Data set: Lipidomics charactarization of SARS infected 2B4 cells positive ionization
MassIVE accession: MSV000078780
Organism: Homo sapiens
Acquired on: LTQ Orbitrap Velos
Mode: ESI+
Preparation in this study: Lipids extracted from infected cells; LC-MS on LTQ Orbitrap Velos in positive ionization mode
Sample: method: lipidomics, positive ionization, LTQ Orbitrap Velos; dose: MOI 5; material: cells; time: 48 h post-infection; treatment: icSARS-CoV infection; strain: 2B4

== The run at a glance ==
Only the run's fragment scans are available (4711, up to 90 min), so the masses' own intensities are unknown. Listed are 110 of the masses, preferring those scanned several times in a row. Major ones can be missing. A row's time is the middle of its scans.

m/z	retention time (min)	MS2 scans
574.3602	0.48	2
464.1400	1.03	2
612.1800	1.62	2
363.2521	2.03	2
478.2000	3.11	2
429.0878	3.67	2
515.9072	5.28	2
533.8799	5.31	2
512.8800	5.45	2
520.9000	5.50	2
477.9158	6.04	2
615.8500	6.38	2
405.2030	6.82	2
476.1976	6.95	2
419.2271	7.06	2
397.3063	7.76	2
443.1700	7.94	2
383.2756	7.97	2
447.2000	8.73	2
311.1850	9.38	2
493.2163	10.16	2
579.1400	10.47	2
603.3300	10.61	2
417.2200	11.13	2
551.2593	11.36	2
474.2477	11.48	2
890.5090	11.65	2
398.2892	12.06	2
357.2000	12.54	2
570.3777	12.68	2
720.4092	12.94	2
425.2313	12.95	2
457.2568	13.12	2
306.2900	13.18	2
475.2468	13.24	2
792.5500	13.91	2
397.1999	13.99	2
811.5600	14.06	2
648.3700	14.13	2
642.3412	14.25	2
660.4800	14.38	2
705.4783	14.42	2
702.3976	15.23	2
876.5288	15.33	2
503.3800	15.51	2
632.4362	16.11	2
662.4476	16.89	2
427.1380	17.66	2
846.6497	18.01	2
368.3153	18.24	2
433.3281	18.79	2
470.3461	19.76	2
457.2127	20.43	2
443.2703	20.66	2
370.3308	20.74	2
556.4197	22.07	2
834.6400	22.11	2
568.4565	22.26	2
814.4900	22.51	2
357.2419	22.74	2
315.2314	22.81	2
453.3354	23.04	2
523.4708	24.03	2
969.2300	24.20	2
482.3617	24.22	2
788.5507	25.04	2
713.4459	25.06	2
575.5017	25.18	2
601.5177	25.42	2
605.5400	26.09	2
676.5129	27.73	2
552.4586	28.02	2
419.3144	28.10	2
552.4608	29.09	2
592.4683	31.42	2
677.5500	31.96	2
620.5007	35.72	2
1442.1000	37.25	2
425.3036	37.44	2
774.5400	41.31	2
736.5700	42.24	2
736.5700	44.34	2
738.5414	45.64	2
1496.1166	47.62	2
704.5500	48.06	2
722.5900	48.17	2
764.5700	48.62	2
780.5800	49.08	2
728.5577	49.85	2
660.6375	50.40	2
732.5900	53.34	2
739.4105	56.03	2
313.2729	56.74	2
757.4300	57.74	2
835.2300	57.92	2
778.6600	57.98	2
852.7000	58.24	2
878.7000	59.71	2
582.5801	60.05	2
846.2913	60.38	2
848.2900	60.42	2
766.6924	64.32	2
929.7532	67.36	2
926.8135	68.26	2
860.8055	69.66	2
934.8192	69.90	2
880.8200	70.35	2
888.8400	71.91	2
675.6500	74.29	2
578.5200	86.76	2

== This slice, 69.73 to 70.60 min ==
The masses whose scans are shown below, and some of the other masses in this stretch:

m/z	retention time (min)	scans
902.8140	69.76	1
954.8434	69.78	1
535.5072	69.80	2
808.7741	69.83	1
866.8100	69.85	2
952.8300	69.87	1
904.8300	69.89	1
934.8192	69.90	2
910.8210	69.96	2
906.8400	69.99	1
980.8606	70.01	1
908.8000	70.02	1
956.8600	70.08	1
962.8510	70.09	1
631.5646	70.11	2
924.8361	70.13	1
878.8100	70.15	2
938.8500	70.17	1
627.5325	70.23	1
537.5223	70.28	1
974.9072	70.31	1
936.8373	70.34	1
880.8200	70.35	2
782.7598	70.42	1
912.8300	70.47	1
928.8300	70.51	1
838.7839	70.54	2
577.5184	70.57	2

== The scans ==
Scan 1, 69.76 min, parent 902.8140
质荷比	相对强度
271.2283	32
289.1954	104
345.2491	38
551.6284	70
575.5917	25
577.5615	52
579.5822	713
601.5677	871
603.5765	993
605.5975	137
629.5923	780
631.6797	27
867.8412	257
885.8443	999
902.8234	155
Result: Tentative composition C57H108NO6+.

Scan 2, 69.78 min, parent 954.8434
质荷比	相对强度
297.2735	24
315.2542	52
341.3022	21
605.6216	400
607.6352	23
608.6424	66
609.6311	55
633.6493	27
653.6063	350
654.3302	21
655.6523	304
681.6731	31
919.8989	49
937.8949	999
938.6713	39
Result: Tentative composition C61H112NO6+.

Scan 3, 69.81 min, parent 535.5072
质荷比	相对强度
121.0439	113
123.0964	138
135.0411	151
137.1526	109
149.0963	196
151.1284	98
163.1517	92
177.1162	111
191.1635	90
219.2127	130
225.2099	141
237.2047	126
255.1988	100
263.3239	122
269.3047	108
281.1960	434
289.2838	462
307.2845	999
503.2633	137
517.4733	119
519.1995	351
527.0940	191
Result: Fragments with one fitting formula: 149.0963 C10H13O+.

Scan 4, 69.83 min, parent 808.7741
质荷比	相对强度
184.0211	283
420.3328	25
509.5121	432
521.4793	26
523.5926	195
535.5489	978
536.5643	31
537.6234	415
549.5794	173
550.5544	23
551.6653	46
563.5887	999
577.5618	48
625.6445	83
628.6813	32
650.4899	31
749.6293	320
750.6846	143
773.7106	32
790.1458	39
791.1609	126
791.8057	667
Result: Tentative composition C51H102NO5+. A better scan would help confirm this.

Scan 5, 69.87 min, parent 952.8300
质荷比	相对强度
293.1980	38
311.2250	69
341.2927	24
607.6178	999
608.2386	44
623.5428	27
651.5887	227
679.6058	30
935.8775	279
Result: Tentative composition C61H110NO6+. (p = 0.85). Class: Glycerolipids.
Fragment ions:
651.5887 C41H79O5+
607.6178 C44H79+

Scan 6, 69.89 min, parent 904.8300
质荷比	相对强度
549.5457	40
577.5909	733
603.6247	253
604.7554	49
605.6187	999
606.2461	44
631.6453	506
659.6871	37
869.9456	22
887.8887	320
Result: Tentative composition C57H110NO6+. A better scan would help confirm this.

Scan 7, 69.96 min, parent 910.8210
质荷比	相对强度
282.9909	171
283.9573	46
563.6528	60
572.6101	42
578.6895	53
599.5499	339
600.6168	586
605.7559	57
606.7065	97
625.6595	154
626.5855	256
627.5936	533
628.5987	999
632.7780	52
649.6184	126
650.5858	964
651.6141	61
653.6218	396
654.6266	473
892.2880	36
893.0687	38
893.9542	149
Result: Tentative composition C59H108NO5+. (p = 0.53).
Fragment ions:
653.6218 C45H81O2+
650.5858 C44H76NO2+
626.5855 C42H76NO2+
572.6101 C40H78N+

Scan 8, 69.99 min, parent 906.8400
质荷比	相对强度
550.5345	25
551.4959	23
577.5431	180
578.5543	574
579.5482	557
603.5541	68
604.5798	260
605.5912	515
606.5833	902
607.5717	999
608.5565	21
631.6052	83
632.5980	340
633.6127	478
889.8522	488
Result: Tentative composition C57H110NO6+. What was isolated is the M+2 isotope of that ion.

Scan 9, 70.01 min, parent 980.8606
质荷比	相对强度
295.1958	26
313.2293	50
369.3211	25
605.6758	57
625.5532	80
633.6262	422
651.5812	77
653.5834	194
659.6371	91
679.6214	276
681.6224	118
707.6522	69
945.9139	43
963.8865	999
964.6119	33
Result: Tentative composition C63H114NO6+. A better scan would help confirm this.

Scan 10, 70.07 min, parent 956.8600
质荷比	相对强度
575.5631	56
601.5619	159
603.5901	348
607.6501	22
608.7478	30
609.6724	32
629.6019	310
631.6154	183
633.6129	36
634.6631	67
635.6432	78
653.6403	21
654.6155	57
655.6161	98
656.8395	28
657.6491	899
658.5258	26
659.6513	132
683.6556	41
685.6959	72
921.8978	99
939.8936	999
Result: Tentative composition C61H114NO6+. A better scan would help confirm this.

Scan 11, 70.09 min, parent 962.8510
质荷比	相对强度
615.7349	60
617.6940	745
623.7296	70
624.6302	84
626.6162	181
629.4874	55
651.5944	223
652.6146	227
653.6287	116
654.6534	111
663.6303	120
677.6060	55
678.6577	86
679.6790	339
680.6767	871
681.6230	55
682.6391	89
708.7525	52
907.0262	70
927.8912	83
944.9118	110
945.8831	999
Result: Tentative composition C63H112NO5+. This ion alone may not settle the call.

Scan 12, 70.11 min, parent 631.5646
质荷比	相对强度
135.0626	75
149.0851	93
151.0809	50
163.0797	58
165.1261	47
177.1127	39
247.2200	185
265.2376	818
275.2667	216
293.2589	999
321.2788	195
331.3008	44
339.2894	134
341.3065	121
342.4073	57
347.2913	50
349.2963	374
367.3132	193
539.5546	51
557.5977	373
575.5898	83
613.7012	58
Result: Tentative composition C41H75O4+. Some main peaks are unassigned, so the spectrum may be mixed.

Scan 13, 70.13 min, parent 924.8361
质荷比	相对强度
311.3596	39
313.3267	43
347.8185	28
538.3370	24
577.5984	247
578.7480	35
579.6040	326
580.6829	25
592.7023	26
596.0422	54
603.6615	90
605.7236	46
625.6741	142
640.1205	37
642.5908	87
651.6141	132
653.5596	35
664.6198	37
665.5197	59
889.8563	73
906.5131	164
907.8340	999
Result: Tentative composition C60H110NO5+. (p = 0.64).
Candidates for C60H109NO5 [M+H]+, with the chance of each:
CCCCCCC=CCC=CCCCCCCCCCC(=O)OCCCCCC=CCC=CCCCCCCCCCC(=O)NC(CO)C(O)C=CCCCCCCCCCCCCCC 5%
CCCCCC=CCC=CCCCCCCCCCCCC(=O)OCCCCCC=CCC=CCCCCCCCCCC(=O)NC(CO)C(O)C=CCCCCCCCCCCCCC 5%
CCCCCC=CCC=CCCCCCCCC(=O)OCCCCCCCCCCCC=CCC=CCCCCCCCCCC(=O)NC(CO)C(O)C=CCCCCCCCCCCC 4%
CCCCCCC=CCC=CCCCCCCCC(=O)OCCCCCCCCCCCC=CCC=CCCCCCCCCCC(=O)NC(CO)C(O)C=CCCCCCCCCCC 4%
CCCCCC=CCC=CCCCCCCCCCC(=O)OCCCCCCCCCCCC=CCC=CCCCCCCCCCC(=O)NC(CO)C(O)C=CCCCCCCCCC 4%
something else 78%
Fragment ions:
907.8340 C60H109NO4+•
579.6040 C39H79O2+

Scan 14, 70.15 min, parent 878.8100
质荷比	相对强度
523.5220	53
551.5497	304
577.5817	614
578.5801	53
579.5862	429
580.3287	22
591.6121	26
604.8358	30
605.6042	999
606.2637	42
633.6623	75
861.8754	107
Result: Tentative composition C55H108NO6+. A better scan would help confirm this.

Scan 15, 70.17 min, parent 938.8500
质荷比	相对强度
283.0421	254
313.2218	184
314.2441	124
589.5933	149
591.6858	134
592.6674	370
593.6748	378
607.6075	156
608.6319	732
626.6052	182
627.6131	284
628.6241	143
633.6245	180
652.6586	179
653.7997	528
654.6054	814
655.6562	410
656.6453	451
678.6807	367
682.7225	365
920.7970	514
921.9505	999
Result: Tentative composition C61H112NO5+. This ion alone may not settle the call.

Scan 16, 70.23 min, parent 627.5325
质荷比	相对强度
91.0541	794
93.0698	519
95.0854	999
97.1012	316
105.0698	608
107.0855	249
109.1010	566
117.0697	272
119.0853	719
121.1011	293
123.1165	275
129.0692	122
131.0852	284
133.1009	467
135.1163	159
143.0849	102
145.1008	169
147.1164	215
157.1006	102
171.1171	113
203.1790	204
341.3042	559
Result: C41H71O4+; most likely C41H72O5 as [M+H-H2O]+. No structure assigned. (p = 0.95). Class: Glycerolipids.
Fragment ions:
341.3042 C21H41O3+
203.1790 C15H23+
171.1171 C13H15+
157.1006 C12H13+
147.1164 C11H15+
145.1008 C11H13+
143.0849 C11H11+
135.1163 C10H15+
133.1009 C10H13+
131.0852 C10H11+
129.0692 C10H9+
123.1165 C9H15+
121.1011 C9H13+
119.0853 C9H11+
117.0697 C9H9+
109.1010 C8H13+
107.0855 C8H11+
105.0698 C8H9+
97.1012 C7H13+
95.0854 C7H11+
93.0698 C7H9+
91.0541 C7H7+

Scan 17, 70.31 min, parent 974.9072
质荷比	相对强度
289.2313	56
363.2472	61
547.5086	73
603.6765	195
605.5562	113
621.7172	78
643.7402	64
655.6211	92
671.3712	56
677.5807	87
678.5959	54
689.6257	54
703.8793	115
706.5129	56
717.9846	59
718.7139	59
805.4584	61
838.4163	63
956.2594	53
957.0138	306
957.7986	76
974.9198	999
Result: Tentative composition C62H120NO6+.

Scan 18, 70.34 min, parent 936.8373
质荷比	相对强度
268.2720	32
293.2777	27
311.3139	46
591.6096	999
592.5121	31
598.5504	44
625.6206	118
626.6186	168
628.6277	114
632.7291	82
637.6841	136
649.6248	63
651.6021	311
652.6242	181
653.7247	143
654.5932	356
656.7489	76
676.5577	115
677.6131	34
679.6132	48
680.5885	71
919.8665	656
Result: Tentative composition C61H110NO5+. A better scan would help confirm this.

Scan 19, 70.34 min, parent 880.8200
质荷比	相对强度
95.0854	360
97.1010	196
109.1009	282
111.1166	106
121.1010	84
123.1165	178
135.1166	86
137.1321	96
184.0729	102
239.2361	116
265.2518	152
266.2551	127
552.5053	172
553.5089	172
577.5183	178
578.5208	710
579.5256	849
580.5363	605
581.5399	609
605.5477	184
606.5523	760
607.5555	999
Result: Tentative composition C55H108NO6+. What was isolated is the M+2 isotope of that ion.

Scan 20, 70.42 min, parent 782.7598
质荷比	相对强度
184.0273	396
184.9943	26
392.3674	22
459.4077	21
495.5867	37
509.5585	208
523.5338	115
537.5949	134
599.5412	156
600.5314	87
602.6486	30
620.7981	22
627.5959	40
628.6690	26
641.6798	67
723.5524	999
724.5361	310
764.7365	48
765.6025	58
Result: Tentative composition C49H100NO5+. A better scan would help confirm this. Some main peaks are unassigned, so the spectrum may be mixed.

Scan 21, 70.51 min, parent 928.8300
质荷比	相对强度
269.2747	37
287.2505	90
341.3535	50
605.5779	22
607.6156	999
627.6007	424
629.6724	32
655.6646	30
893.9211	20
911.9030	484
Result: Tentative composition C59H110NO6+.
Fragment ions:
607.6156 C44H79+

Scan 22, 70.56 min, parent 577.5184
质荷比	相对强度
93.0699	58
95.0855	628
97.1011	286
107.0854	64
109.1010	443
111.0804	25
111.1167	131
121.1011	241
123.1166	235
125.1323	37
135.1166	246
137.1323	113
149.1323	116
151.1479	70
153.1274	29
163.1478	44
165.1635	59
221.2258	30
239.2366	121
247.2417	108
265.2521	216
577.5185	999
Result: Ion formula C37H69O4+; adduct and structure open. (p = 1.00). Class: Glycerolipids.
Fragment ions:
577.5185 precursor
265.2521 C18H33O+
247.2417 C18H31+
239.2366 C16H31O+
221.2258 C16H29+
165.1635 C12H21+
163.1478 C12H19+
153.1274 C10H17O+
151.1479 C11H19+
149.1323 C11H17+
137.1323 C10H17+
135.1166 C10H15+
125.1323 C9H17+
123.1166 C9H15+
121.1011 C9H13+
111.1167 C8H15+
109.1010 C8H13+
107.0854 C8H11+
97.1011 C7H13+
95.0855 C7H11+
93.0699 C7H9+

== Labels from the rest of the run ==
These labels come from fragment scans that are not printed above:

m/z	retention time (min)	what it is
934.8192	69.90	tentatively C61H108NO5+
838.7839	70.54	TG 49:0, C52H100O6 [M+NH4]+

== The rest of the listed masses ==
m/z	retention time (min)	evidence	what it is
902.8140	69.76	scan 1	tentatively C57H108NO6+
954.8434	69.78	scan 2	tentatively C61H112NO6+
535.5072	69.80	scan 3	unassigned
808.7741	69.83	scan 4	tentatively C51H102NO5+
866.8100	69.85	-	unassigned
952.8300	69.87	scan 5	tentatively C61H110NO6+
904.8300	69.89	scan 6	tentatively C57H110NO6+
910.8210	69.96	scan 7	tentatively C59H108NO5+
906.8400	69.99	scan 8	perhaps an isotope peak of C57H110NO6+
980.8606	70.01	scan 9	tentatively C63H114NO6+
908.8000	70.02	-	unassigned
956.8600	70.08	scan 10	tentatively C61H114NO6+
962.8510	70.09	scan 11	tentatively C63H112NO5+
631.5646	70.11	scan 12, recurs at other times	tentatively C41H75O4+ (the spectrum may be mixed) (perhaps background, or a peak's tail)
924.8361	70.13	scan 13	tentatively C60H110NO5+
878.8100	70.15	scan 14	tentatively C55H108NO6+
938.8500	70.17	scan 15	tentatively C61H112NO5+
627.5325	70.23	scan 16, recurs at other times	probably C41H72O5 [M+H-H2O]+ (perhaps background, or a peak's tail)
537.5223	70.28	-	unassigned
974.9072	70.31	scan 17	tentatively C62H120NO6+
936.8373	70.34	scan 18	tentatively C61H110NO5+
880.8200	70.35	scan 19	perhaps an isotope peak of C55H108NO6+
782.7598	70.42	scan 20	tentatively C49H100NO5+ (the spectrum may be mixed)
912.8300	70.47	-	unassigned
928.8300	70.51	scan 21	tentatively C59H110NO6+
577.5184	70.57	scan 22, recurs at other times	C37H69O4+ (perhaps background, or a peak's tail)